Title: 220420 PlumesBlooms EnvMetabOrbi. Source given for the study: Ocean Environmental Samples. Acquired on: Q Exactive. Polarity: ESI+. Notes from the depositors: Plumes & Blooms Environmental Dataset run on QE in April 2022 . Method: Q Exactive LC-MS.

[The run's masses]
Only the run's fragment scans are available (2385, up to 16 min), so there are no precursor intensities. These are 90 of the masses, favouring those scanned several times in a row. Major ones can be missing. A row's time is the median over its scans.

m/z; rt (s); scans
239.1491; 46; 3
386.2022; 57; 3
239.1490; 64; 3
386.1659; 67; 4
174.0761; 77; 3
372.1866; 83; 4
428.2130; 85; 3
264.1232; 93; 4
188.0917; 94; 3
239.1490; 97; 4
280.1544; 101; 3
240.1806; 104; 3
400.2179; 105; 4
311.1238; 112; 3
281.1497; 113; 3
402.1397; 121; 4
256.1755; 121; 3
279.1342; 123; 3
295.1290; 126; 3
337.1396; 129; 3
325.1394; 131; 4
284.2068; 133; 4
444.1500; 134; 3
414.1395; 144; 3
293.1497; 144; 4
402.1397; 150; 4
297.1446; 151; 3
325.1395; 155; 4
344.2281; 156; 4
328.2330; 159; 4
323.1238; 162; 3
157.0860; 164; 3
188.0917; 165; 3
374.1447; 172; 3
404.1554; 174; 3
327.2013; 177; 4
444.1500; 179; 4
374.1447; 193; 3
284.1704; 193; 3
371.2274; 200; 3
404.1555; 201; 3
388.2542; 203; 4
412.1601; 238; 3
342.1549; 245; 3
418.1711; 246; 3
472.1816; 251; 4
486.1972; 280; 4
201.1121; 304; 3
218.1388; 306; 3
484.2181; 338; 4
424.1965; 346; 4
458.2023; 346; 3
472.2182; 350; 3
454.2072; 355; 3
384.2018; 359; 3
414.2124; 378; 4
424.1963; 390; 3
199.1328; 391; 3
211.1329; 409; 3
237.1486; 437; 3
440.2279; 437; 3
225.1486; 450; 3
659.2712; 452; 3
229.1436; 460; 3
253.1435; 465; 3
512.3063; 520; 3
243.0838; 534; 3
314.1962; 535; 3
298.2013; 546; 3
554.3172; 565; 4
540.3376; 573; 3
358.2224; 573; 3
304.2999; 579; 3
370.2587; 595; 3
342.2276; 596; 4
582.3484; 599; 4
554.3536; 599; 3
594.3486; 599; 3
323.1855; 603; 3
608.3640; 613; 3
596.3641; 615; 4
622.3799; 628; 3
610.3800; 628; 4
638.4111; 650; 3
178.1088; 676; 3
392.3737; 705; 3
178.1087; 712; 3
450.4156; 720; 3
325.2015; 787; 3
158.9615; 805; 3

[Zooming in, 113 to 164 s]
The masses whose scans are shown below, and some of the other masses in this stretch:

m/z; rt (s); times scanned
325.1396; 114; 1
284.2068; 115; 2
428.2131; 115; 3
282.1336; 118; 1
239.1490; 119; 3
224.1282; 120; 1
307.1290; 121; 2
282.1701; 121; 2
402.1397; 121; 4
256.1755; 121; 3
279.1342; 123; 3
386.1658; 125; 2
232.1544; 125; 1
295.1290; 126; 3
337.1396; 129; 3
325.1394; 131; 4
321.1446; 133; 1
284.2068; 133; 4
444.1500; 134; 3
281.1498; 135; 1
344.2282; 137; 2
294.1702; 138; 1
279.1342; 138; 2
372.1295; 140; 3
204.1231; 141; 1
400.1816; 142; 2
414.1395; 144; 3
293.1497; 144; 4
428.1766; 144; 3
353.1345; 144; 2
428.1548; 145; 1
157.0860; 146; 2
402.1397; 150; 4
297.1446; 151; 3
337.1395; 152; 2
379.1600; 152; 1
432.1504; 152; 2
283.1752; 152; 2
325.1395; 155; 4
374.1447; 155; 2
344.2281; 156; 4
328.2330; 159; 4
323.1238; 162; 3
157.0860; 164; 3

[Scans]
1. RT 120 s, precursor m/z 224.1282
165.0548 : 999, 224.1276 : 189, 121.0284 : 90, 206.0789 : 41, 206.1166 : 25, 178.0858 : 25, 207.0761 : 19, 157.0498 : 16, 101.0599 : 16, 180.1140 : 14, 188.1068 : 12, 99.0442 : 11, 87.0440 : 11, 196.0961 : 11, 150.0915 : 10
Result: The ion is C12H18NO3+. (p = 0.99). Likely class: Benzene and substituted derivatives.
Peak formulas, by exact mass:
m/z 121.0284 C7H5O2+
m/z 165.0548 C9H9O3+ (C3H9N lost)
m/z 224.1276 C12H18NO3+ precursor

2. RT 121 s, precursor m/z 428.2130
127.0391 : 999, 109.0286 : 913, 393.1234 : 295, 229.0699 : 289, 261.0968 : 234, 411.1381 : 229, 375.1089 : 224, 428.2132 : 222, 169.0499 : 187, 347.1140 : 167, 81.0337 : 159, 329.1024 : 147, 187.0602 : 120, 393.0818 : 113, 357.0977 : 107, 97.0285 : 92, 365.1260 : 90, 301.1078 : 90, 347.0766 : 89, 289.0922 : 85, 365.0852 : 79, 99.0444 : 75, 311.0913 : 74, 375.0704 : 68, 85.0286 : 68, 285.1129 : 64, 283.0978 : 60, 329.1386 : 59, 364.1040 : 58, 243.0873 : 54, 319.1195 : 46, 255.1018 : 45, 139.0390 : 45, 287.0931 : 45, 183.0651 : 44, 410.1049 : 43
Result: C17H34NO11+; most likely C17H30O11 as [M+NH4]+. No structure assigned. (p = 0.88).
Peak formulas, by exact mass:
m/z 81.0337 C5H5O+
m/z 85.0286 C4H5O2+
m/z 97.0285 C5H5O2+
m/z 99.0444 C5H7O2+
m/z 109.0286 C6H5O2+
m/z 127.0391 C6H7O3+
m/z 139.0390 C7H7O3+
m/z 169.0499 C8H9O4+
m/z 183.0651 C9H11O4+
m/z 187.0602 C8H11O5+
m/z 229.0699 C10H13O6+
m/z 428.2132 C17H34NO11+ precursor

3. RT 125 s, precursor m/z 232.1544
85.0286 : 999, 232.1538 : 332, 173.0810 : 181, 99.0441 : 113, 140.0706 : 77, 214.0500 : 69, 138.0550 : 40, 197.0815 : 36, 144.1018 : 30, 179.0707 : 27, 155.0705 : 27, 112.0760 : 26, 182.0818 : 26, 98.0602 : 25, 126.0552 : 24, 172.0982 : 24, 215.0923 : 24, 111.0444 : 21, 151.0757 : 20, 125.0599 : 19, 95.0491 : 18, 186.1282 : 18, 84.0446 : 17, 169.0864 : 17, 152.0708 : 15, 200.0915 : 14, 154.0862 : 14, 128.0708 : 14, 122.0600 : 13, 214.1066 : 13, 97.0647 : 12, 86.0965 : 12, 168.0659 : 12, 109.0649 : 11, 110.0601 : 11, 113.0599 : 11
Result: Fragments are those of a acylcarnitine. Mass fits CAR 4:0, C11H21NO4, as [M+H]+. The spectrum gives chain length, not branching or attachment site.
Peak formulas, by exact mass:
m/z 85.0286 C4H5O2+
m/z 99.0441 C5H7O2+
m/z 173.0810 C8H13O4+ (C3H9N lost)
m/z 232.1538 C11H22NO4+ precursor

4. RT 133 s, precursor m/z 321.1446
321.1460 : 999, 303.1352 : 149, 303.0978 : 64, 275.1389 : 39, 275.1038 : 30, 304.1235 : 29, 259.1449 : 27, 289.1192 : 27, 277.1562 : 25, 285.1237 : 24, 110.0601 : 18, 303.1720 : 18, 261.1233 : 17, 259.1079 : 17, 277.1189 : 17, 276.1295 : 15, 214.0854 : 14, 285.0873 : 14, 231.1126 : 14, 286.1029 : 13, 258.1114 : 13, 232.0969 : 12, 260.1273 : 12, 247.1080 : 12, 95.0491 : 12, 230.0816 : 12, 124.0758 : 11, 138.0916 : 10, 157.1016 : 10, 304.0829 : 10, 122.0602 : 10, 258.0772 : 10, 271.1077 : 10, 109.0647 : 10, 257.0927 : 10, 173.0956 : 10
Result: The ion is C16H21N2O5+. (p = 0.98).
Peak formulas, by exact mass:
m/z 95.0491 C6H7O+
m/z 109.0647 C7H9O+
m/z 110.0601 C6H8NO+
m/z 122.0602 C7H8NO+
m/z 124.0758 C7H10NO+
m/z 138.0916 C8H12NO+
m/z 157.1016 C12H13+
m/z 173.0956 C12H13O+
m/z 230.0816 C13H12NO3+ (C3H9NO2 lost)
m/z 231.1126 C13H15N2O2+ (C3H6O3 lost)
m/z 232.0969 C13H14NO3+ (C3H7NO2 lost)
m/z 247.1080 C13H15N2O3+ (C3H6O2 lost)
m/z 257.0927 C14H13N2O3+
m/z 258.0772 C14H12NO4+
m/z 259.1079 C14H15N2O3+ (C2H6O2 lost)
m/z 259.1449 C15H19N2O2+ (CH2O3 lost)
m/z 261.1233 C14H17N2O3+ (C2H4O2 lost)
m/z 271.1077 C15H15N2O3+
m/z 275.1038 C14H15N2O4+ (C2H6O lost)
m/z 275.1389 C15H19N2O3+ (CH2O2 lost)
m/z 277.1189 C14H17N2O4+ (C2H4O lost)
m/z 285.1237 C16H17N2O3+ (2 H2O lost)
m/z 289.1192 C15H17N2O4+ (CH4O lost)
m/z 303.1352 C16H19N2O4+ (H2O lost)
m/z 321.1460 C16H21N2O5+ precursor

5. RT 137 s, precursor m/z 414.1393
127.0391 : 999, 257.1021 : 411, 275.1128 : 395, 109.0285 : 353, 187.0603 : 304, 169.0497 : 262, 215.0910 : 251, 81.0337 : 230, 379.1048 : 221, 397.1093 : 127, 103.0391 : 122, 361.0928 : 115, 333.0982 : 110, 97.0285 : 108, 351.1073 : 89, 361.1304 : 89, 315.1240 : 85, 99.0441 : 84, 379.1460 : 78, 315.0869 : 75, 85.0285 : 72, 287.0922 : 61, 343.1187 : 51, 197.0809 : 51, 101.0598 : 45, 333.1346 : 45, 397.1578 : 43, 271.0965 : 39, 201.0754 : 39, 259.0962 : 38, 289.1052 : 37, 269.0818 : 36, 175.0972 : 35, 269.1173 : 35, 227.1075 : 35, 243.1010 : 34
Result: The ion is C18H24NO10+. (p = 0.96).
Peak formulas, by exact mass:
m/z 81.0337 C5H5O+
m/z 85.0285 C4H5O2+
m/z 97.0285 C5H5O2+
m/z 99.0441 C5H7O2+
m/z 101.0598 C5H9O2+
m/z 103.0391 C4H7O3+
m/z 109.0285 C6H5O2+
m/z 127.0391 C6H7O3+
m/z 169.0497 C8H9O4+
m/z 187.0603 C8H11O5+
m/z 197.0809 C10H13O4+
m/z 215.0910 C10H15O5+
m/z 257.1021 C12H17O6+
m/z 275.1128 C12H19O7+
m/z 287.0922 C16H15O5+
m/z 315.0869 C17H15O6+
m/z 351.1073 C17H19O8+ (CH5NO2 lost)
m/z 361.0928 C18H17O8+ (2 H2O + NH3 lost)

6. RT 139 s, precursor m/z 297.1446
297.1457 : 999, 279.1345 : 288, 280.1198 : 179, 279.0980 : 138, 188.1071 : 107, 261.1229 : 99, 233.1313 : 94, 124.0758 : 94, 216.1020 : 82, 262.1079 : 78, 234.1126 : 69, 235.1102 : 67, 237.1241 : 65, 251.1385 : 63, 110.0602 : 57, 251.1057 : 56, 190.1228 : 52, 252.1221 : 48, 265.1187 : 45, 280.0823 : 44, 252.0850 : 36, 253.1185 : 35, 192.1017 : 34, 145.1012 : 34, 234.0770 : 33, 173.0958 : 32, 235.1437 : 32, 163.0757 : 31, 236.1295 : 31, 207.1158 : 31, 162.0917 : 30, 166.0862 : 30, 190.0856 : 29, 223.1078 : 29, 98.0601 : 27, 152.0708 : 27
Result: The ion is C14H21N2O5+. (p = 0.99).
Peak formulas, by exact mass:
m/z 98.0601 C5H8NO+
m/z 110.0602 C6H8NO+
m/z 124.0758 C7H10NO+
m/z 145.1012 C11H13+
m/z 152.0708 C8H10NO2+
m/z 162.0917 C10H12NO+
m/z 163.0757 C10H11O2+
m/z 166.0862 C9H12NO2+
m/z 173.0958 C12H13O+
m/z 188.1071 C12H14NO+
m/z 190.0856 C11H12NO2+
m/z 190.1228 C12H16NO+
m/z 192.1017 C11H14NO2+
m/z 216.1020 C13H14NO2+
m/z 223.1078 C11H15N2O3+ (C3H6O2 lost)
m/z 234.0770 C12H12NO4+
m/z 234.1126 C13H16NO3+ (CH5NO2 lost)
m/z 235.1437 C13H19N2O2+ (CH2O3 lost)
m/z 237.1241 C12H17N2O3+ (C2H4O2 lost)
m/z 251.1385 C13H19N2O3+ (CH2O2 lost)
m/z 253.1185 C12H17N2O4+ (C2H4O lost)
m/z 261.1229 C14H17N2O3+ (2 H2O lost)
m/z 262.1079 C14H16NO4+ (H2O + NH3 lost)
m/z 265.1187 C13H17N2O4+ (CH4O lost)
m/z 279.1345 C14H19N2O4+ (H2O lost)
m/z 297.1457 C14H21N2O5+ precursor

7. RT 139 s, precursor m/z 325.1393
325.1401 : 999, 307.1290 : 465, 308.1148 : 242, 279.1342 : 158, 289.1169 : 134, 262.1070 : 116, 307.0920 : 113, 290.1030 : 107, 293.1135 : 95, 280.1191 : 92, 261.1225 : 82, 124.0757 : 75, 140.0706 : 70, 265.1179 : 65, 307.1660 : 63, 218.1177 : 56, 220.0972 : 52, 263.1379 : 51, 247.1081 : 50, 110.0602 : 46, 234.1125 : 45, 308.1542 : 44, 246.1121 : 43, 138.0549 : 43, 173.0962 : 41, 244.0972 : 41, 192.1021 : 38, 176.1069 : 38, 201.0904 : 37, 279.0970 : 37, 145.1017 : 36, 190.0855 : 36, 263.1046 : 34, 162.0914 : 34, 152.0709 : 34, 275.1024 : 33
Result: The ion is C15H21N2O6+. (p = 0.99).
Peak formulas, by exact mass:
m/z 110.0602 C6H8NO+
m/z 124.0757 C7H10NO+
m/z 138.0549 C7H8NO2+
m/z 140.0706 C7H10NO2+
m/z 145.1017 C11H13+
m/z 152.0709 C8H10NO2+
m/z 162.0914 C10H12NO+
m/z 173.0962 C12H13O+
m/z 176.1069 C11H14NO+
m/z 190.0855 C11H12NO2+
m/z 192.1021 C11H14NO2+
m/z 201.0904 C13H13O2+
m/z 218.1177 C13H16NO2+
m/z 220.0972 C12H14NO3+
m/z 234.1125 C13H16NO3+ (C2H5NO3 lost)
m/z 244.0972 C14H14NO3+
m/z 246.1121 C14H16NO3+ (CH5NO3 lost)
m/z 247.1081 C13H15N2O3+ (C2H6O3 lost)
m/z 262.1070 C14H16NO4+ (CH5NO2 lost)
m/z 265.1179 C13H17N2O4+ (C2H4O2 lost)
m/z 275.1024 C14H15N2O4+
m/z 279.0970 C13H15N2O5+ (C2H6O lost)
m/z 279.1342 C14H19N2O4+ (CH2O2 lost)
m/z 280.1191 C14H18NO5+ (CH3NO lost)
m/z 290.1030 C15H16NO5+ (H2O + NH3 lost)
m/z 293.1135 C14H17N2O5+ (CH4O lost)
m/z 307.1290 C15H19N2O5+ (H2O lost)
m/z 325.1401 C15H21N2O6+ precursor

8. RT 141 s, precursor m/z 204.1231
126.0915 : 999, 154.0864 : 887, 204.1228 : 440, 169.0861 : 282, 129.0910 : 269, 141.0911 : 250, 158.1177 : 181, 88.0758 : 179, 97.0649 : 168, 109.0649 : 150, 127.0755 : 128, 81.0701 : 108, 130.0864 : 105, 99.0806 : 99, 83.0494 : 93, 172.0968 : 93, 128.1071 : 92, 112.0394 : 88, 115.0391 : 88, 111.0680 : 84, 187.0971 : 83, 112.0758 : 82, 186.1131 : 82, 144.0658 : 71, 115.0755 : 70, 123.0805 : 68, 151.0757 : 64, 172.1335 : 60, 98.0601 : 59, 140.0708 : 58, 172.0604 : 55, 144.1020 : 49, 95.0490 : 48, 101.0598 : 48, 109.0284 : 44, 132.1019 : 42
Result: The ion is C9H18NO4+. (p = 1.00).
Peak formulas, by exact mass:
m/z 81.0701 C6H9+
m/z 83.0494 C5H7O+
m/z 95.0490 C6H7O+
m/z 97.0649 C6H9O+
m/z 99.0806 C6H11O+
m/z 101.0598 C5H9O2+
m/z 109.0284 C6H5O2+
m/z 109.0649 C7H9O+
m/z 115.0391 C5H7O3+ (C4H11NO lost)
m/z 115.0755 C6H11O2+ (C3H7NO2 lost)
m/z 123.0805 C8H11O+
m/z 127.0755 C7H11O2+ (C2H7NO2 lost)
m/z 129.0910 C7H13O2+ (C2H5NO2 lost)
m/z 141.0911 C8H13O2+ (CH5NO2 lost)
m/z 151.0757 C9H11O2+ (2 H2O + NH3 lost)
m/z 154.0864 C8H12NO2+
m/z 158.1177 C8H16NO2+ (CH2O2 lost)
m/z 169.0861 C9H13O3+ (H2O + NH3 lost)
m/z 172.0968 C8H14NO3+ (CH4O lost)
m/z 186.1131 C9H16NO3+ (H2O lost)
m/z 187.0971 C9H15O4+ (NH3 lost)
m/z 204.1228 C9H18NO4+ precursor

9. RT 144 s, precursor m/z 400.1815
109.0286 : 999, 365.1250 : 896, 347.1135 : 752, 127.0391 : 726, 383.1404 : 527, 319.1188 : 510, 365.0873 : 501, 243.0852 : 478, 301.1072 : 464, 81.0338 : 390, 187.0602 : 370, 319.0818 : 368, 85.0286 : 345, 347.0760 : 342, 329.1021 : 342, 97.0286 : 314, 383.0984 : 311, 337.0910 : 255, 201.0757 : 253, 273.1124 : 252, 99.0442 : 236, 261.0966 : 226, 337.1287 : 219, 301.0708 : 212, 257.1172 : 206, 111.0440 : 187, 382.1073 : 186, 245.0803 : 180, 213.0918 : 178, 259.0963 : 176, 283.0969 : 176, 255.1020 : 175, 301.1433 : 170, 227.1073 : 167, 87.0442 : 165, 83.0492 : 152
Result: The ion is C15H30NO11+. This scan alone may not settle the call. Much of the strong signal is not assigned to this ion.

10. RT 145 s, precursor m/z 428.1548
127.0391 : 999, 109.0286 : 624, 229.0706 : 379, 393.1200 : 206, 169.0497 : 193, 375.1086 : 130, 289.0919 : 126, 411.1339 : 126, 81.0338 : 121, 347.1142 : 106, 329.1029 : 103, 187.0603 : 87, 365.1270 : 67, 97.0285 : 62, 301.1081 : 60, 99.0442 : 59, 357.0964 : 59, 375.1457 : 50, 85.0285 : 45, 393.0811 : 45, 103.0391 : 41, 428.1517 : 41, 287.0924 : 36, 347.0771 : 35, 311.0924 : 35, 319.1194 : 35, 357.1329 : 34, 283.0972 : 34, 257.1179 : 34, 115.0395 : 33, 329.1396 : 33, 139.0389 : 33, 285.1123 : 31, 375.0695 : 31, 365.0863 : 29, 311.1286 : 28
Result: C19H26NO10+; most likely C19H22O10 as [M+NH4]+. No structure assigned. (p = 0.91).
Peak formulas, by exact mass:
m/z 81.0338 C5H5O+
m/z 85.0285 C4H5O2+
m/z 97.0285 C5H5O2+
m/z 99.0442 C5H7O2+
m/z 103.0391 C4H7O3+
m/z 109.0286 C6H5O2+
m/z 127.0391 C6H7O3+
m/z 169.0497 C8H9O4+
m/z 187.0603 C8H11O5+
m/z 229.0706 C10H13O6+
m/z 289.0919 C12H17O8+
m/z 301.1081 C17H17O5+
m/z 329.1029 C18H17O6+
m/z 357.0964 C19H17O7+
m/z 375.1086 C19H19O8+ (2 H2O + NH3 lost)
m/z 428.1517 C19H26NO10+ precursor

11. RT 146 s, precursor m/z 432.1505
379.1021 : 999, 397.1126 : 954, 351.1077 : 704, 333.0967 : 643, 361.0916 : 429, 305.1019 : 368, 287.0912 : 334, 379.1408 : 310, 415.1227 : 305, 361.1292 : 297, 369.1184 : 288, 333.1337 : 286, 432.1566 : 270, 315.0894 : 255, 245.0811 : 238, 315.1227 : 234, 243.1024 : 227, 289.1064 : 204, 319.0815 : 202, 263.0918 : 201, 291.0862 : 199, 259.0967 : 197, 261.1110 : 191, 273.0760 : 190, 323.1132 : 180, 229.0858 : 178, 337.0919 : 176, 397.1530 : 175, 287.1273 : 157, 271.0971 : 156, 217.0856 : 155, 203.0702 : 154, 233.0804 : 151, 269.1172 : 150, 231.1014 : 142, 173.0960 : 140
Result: C18H26NO11+; most likely C18H22O11 as [M+NH4]+. No structure assigned. (p = 0.90).
Peak formulas, by exact mass:
m/z 173.0960 C12H13O+
m/z 203.0702 C12H11O3+
m/z 217.0856 C13H13O3+
m/z 229.0858 C14H13O3+
m/z 231.1014 C14H15O3+
m/z 233.0804 C13H13O4+
m/z 243.1024 C15H15O3+
m/z 259.0967 C15H15O4+
m/z 263.0918 C14H15O5+
m/z 269.1172 C17H17O3+
m/z 271.0971 C16H15O4+
m/z 273.0760 C15H13O5+
m/z 287.0912 C16H15O5+
m/z 287.1273 C17H19O4+
m/z 289.1064 C16H17O5+
m/z 291.0862 C15H15O6+
m/z 305.1019 C16H17O6+
m/z 319.0815 C16H15O7+
m/z 323.1132 C16H19O7+
m/z 333.0967 C17H17O7+
m/z 337.0919 C16H17O8+
m/z 351.1077 C17H19O8+
m/z 361.0916 C18H17O8+
m/z 369.1184 C17H21O9+ (CH5NO2 lost)
m/z 379.1021 C18H19O9+ (2 H2O + NH3 lost)
m/z 397.1126 C18H21O10+ (H2O + NH3 lost)
m/z 415.1227 C18H23O11+ (NH3 lost)

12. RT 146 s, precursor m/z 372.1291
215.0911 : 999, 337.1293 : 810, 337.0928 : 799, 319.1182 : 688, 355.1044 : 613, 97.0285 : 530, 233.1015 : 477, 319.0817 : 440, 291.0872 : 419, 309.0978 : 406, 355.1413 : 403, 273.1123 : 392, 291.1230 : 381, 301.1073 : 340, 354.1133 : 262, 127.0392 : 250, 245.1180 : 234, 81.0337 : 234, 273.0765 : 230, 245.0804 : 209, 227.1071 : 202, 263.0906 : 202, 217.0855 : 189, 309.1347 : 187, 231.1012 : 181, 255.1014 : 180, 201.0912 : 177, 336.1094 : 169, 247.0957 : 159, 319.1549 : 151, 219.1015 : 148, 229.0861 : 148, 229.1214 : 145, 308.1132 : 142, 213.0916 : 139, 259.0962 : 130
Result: The ion is C16H22NO9+. (p = 0.98).
Peak formulas, by exact mass:
m/z 81.0337 C5H5O+
m/z 97.0285 C5H5O2+
m/z 127.0392 C6H7O3+
m/z 201.0912 C13H13O2+
m/z 213.0916 C14H13O2+
m/z 215.0911 C10H15O5+
m/z 217.0855 C13H13O3+
m/z 219.1015 C13H15O3+
m/z 227.1071 C15H15O2+
m/z 229.0861 C14H13O3+
m/z 231.1012 C14H15O3+
m/z 233.1015 C10H17O6+
m/z 245.0804 C14H13O4+
m/z 245.1180 C15H17O3+
m/z 259.0962 C15H15O4+
m/z 273.0765 C15H13O5+
m/z 291.0872 C15H15O6+
m/z 308.1132 C15H18NO6+ (CH2O2 + H2O lost)
m/z 309.0978 C15H17O7+ (CH5NO2 lost)
m/z 319.0817 C16H15O7+ (2 H2O + NH3 lost)
m/z 337.0928 C16H17O8+ (H2O + NH3 lost)

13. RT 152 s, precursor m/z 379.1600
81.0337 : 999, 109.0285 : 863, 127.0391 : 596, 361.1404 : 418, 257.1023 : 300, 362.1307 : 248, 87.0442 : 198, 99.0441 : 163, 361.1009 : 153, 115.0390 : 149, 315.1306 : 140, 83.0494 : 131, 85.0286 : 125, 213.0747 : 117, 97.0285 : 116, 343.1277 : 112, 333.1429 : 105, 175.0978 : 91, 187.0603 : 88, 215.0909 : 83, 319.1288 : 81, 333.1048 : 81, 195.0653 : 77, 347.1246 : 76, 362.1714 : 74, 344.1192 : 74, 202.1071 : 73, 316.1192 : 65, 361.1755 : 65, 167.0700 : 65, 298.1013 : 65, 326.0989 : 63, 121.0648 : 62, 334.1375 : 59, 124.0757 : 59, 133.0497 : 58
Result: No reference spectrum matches. Candidate ion formulas, none certain: C16H27O10+, score 0.69. Assuming C16H27O10+: fragments: 257.1023 C12H17O6+, 215.0909 C10H15O5+, 195.0653 C10H11O4+, 187.0603 C8H11O5+, 167.0700 C9H11O3+, 133.0497 C5H9O4+, 127.0391 C6H7O3+, 121.0648 C8H9O+, 115.0390 C5H7O3+, 109.0285 C6H5O2+, 99.0441 C5H7O2+, 97.0285 C5H5O2+, 87.0442 C4H7O2+, 85.0286 C4H5O2+, 83.0494 C5H7O+, 81.0337 C5H5O+.

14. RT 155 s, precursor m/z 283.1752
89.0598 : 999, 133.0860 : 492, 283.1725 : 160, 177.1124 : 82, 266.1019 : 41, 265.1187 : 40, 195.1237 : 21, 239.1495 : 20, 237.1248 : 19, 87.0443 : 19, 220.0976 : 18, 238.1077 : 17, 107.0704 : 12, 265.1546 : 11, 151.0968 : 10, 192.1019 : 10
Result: Level 2: Hexaethylene glycol | C12H26O7 | [M+H]+ | OCCOCCOCCOCCOCCOCCO.
Peak formulas, by exact mass:
m/z 87.0443 C4H7O2+
m/z 89.0598 C4H9O2+ (piece *CCOCCO)
m/z 133.0860 C6H13O3+ (piece *CCOCCOCCO)
m/z 151.0968 C6H15O4+ (piece *OCCOCCOCCO)
m/z 177.1124 C8H17O4+ (piece *CCOCCOCCOCCO)
m/z 195.1237 C8H19O5+ (piece *OCCOCCOCCOCCO)
m/z 239.1495 C10H23O6+ (C2H4O lost)
m/z 283.1725 C12H27O7+ precursor

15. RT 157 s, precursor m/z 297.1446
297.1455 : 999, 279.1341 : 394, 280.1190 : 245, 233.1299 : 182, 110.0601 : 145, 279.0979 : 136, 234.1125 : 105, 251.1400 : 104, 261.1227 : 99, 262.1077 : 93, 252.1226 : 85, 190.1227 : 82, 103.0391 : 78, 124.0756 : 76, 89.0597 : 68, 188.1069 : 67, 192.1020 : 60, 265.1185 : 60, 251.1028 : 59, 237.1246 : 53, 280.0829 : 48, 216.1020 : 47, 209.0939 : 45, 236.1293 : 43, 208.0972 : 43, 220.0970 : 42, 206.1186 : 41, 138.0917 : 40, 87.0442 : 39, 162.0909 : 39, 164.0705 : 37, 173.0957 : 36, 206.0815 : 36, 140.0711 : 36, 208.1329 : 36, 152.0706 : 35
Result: The ion is C14H21N2O5+. (p = 0.99).
Peak formulas, by exact mass:
m/z 87.0442 C4H7O2+
m/z 89.0597 C4H9O2+
m/z 103.0391 C4H7O3+
m/z 110.0601 C6H8NO+
m/z 124.0756 C7H10NO+
m/z 138.0917 C8H12NO+
m/z 140.0711 C7H10NO2+
m/z 152.0706 C8H10NO2+
m/z 162.0909 C10H12NO+
m/z 164.0705 C9H10NO2+
m/z 173.0957 C12H13O+
m/z 188.1069 C12H14NO+
m/z 190.1227 C12H16NO+
m/z 192.1020 C11H14NO2+
m/z 206.0815 C11H12NO3+ (C3H9NO2 lost)
m/z 206.1186 C12H16NO2+ (C2H5NO3 lost)
m/z 208.0972 C11H14NO3+ (C3H7NO2 lost)
m/z 208.1329 C12H18NO2+ (C2H3NO3 lost)
m/z 216.1020 C13H14NO2+
m/z 220.0970 C12H14NO3+ (C2H7NO2 lost)
m/z 234.1125 C13H16NO3+ (CH5NO2 lost)
m/z 251.1028 C12H15N2O4+ (C2H6O lost)
m/z 251.1400 C13H19N2O3+ (CH2O2 lost)
m/z 252.1226 C13H18NO4+ (CH3NO lost)
m/z 261.1227 C14H17N2O3+ (2 H2O lost)
m/z 262.1077 C14H16NO4+ (H2O + NH3 lost)
m/z 265.1185 C13H17N2O4+ (CH4O lost)
m/z 279.1341 C14H19N2O4+ (H2O lost)
m/z 280.1190 C14H18NO5+ (NH3 lost)
m/z 297.1455 C14H21N2O5+ precursor

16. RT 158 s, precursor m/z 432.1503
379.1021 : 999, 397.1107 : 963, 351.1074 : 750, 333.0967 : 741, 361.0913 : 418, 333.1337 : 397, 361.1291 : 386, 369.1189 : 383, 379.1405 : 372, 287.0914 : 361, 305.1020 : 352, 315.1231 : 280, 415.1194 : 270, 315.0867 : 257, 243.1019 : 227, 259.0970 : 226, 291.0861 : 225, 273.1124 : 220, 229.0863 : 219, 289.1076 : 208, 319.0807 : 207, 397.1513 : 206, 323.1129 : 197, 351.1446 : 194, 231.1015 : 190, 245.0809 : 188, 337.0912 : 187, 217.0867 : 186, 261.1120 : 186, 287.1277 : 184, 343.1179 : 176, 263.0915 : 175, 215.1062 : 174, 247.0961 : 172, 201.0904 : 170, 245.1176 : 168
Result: C18H26NO11+; most likely C18H22O11 as [M+NH4]+. No structure assigned. (p = 0.92).
Peak formulas, by exact mass:
m/z 201.0904 C13H13O2+
m/z 215.1062 C14H15O2+
m/z 217.0867 C13H13O3+
m/z 229.0863 C14H13O3+
m/z 231.1015 C14H15O3+
m/z 243.1019 C15H15O3+
m/z 245.1176 C15H17O3+
m/z 247.0961 C14H15O4+
m/z 259.0970 C15H15O4+
m/z 261.1120 C15H17O4+
m/z 263.0915 C14H15O5+
m/z 273.1124 C16H17O4+
m/z 287.0914 C16H15O5+
m/z 287.1277 C17H19O4+
m/z 289.1076 C16H17O5+
m/z 291.0861 C15H15O6+
m/z 305.1020 C16H17O6+
m/z 315.0867 C17H15O6+
m/z 319.0807 C16H15O7+
m/z 323.1129 C16H19O7+
m/z 333.0967 C17H17O7+
m/z 337.0912 C16H17O8+
m/z 351.1074 C17H19O8+
m/z 361.0913 C18H17O8+
m/z 369.1189 C17H21O9+ (CH5NO2 lost)
m/z 379.1021 C18H19O9+ (2 H2O + NH3 lost)

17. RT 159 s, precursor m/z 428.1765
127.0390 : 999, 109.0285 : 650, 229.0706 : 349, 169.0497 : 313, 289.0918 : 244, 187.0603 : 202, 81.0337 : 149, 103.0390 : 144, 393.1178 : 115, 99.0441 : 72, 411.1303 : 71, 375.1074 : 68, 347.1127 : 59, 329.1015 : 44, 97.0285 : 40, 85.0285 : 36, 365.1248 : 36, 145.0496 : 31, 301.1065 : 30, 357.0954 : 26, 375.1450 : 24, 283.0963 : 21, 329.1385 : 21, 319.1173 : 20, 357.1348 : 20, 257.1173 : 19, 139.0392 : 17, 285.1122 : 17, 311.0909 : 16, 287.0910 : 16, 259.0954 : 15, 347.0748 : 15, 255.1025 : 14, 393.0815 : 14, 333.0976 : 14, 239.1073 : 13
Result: C16H30NO12+; most likely C16H26O12 as [M+NH4]+. No structure assigned. (p = 1.00).
Peak formulas, by exact mass:
m/z 81.0337 C5H5O+
m/z 99.0441 C5H7O2+
m/z 103.0390 C4H7O3+
m/z 109.0285 C6H5O2+
m/z 127.0390 C6H7O3+
m/z 169.0497 C8H9O4+
m/z 187.0603 C8H11O5+
m/z 229.0706 C10H13O6+
Structure candidates for C16H26O12 [M+NH4]+, most likely first:
CC(=O)OCC1OC(OCC(O)C(O)CO)C(OC(C)=O)C(OC(C)=O)C1O: 0.10
CC(=O)OCC1OC(OCC(O)C(O)CO)C(O)C(OC(C)=O)C1OC(C)=O (in silico): 0.05
something else: 0.85

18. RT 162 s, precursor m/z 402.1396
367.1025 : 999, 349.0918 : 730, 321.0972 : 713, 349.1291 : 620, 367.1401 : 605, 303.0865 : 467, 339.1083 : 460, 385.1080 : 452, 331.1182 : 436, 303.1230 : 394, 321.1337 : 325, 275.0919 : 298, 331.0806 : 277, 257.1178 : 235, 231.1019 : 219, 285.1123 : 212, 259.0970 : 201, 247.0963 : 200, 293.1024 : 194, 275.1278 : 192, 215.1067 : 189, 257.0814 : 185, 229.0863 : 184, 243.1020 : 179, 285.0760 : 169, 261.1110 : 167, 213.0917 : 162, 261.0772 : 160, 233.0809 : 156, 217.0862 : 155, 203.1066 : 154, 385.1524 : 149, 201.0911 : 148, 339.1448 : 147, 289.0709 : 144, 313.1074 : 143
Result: C17H24NO10+; most likely C17H20O10 as [M+NH4]+. No structure assigned. (p = 0.97).
Peak formulas, by exact mass:
m/z 201.0911 C13H13O2+
m/z 203.1066 C13H15O2+
m/z 213.0917 C14H13O2+
m/z 215.1067 C14H15O2+
m/z 217.0862 C13H13O3+
m/z 229.0863 C14H13O3+
m/z 231.1019 C14H15O3+
m/z 233.0809 C13H13O4+
m/z 243.1020 C15H15O3+
m/z 247.0963 C14H15O4+
m/z 257.0814 C15H13O4+
m/z 257.1178 C16H17O3+
m/z 259.0970 C15H15O4+
m/z 275.0919 C15H15O5+
m/z 275.1278 C16H19O4+
m/z 285.0760 C16H13O5+
m/z 289.0709 C15H13O6+
m/z 293.1024 C15H17O6+
m/z 303.0865 C16H15O6+
m/z 321.0972 C16H17O7+
m/z 331.0806 C17H15O7+
m/z 339.1083 C16H19O8+ (CH5NO2 lost)
m/z 349.0918 C17H17O8+ (2 H2O + NH3 lost)
m/z 367.1025 C17H19O9+ (H2O + NH3 lost)

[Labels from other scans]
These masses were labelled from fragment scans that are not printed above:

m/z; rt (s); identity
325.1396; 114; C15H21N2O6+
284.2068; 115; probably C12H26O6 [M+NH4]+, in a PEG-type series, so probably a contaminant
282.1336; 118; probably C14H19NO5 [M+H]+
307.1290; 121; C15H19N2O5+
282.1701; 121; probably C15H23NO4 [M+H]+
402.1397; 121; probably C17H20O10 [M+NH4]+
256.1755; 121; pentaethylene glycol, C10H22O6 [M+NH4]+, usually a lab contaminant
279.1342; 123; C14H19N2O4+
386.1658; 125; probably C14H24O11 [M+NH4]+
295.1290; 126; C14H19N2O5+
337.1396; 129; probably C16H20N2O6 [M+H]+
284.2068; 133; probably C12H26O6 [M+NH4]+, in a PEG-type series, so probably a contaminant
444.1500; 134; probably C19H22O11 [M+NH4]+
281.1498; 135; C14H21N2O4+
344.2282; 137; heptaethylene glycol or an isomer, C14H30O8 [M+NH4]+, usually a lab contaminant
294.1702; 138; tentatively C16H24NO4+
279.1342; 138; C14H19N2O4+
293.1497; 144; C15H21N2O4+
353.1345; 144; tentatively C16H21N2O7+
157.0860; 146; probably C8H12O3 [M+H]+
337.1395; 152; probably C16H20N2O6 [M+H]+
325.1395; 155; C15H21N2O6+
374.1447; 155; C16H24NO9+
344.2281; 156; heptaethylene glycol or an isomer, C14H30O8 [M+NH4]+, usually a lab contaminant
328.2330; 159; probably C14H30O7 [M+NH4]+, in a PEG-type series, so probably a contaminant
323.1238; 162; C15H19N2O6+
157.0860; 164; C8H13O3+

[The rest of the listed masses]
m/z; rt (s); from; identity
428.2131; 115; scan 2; probably C17H30O11 [M+NH4]+
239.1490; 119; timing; probably [M+H]+ of the molecule that gives 256.1755 (pentaethylene glycol), usually a lab contaminant
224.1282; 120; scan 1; C12H18NO3+
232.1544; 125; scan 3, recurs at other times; CAR 4:0, C11H21NO4 [M+H]+ (perhaps background, or a peak's tail)
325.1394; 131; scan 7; C15H21N2O6+
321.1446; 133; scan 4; C16H21N2O5+
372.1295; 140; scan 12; C16H22NO9+
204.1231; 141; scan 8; C9H18NO4+
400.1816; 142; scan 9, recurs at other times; probably C15H30NO11+ (the spectrum may be mixed) (perhaps background, or a peak's tail)
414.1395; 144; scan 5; C18H24NO10+
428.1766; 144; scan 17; probably C16H26O12 [M+NH4]+
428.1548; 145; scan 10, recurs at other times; probably C19H22O10 [M+NH4]+ (perhaps background, or a peak's tail)
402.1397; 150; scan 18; probably C17H20O10 [M+NH4]+
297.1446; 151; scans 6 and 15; C14H21N2O5+
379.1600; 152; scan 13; unassigned
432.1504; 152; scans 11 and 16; probably C18H22O11 [M+NH4]+
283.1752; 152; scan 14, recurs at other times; putatively Hexaethylene glycol, C12H26O7 [M+H]+, usually a lab contaminant (perhaps background, or a peak's tail)

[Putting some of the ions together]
- At 121 s, 2 masses probably come from one molecule, pentaethylene glycol (C10H22O6), usually a lab contaminant: 256.1755 [M+NH4]+ and 239.1490 [M+H]+.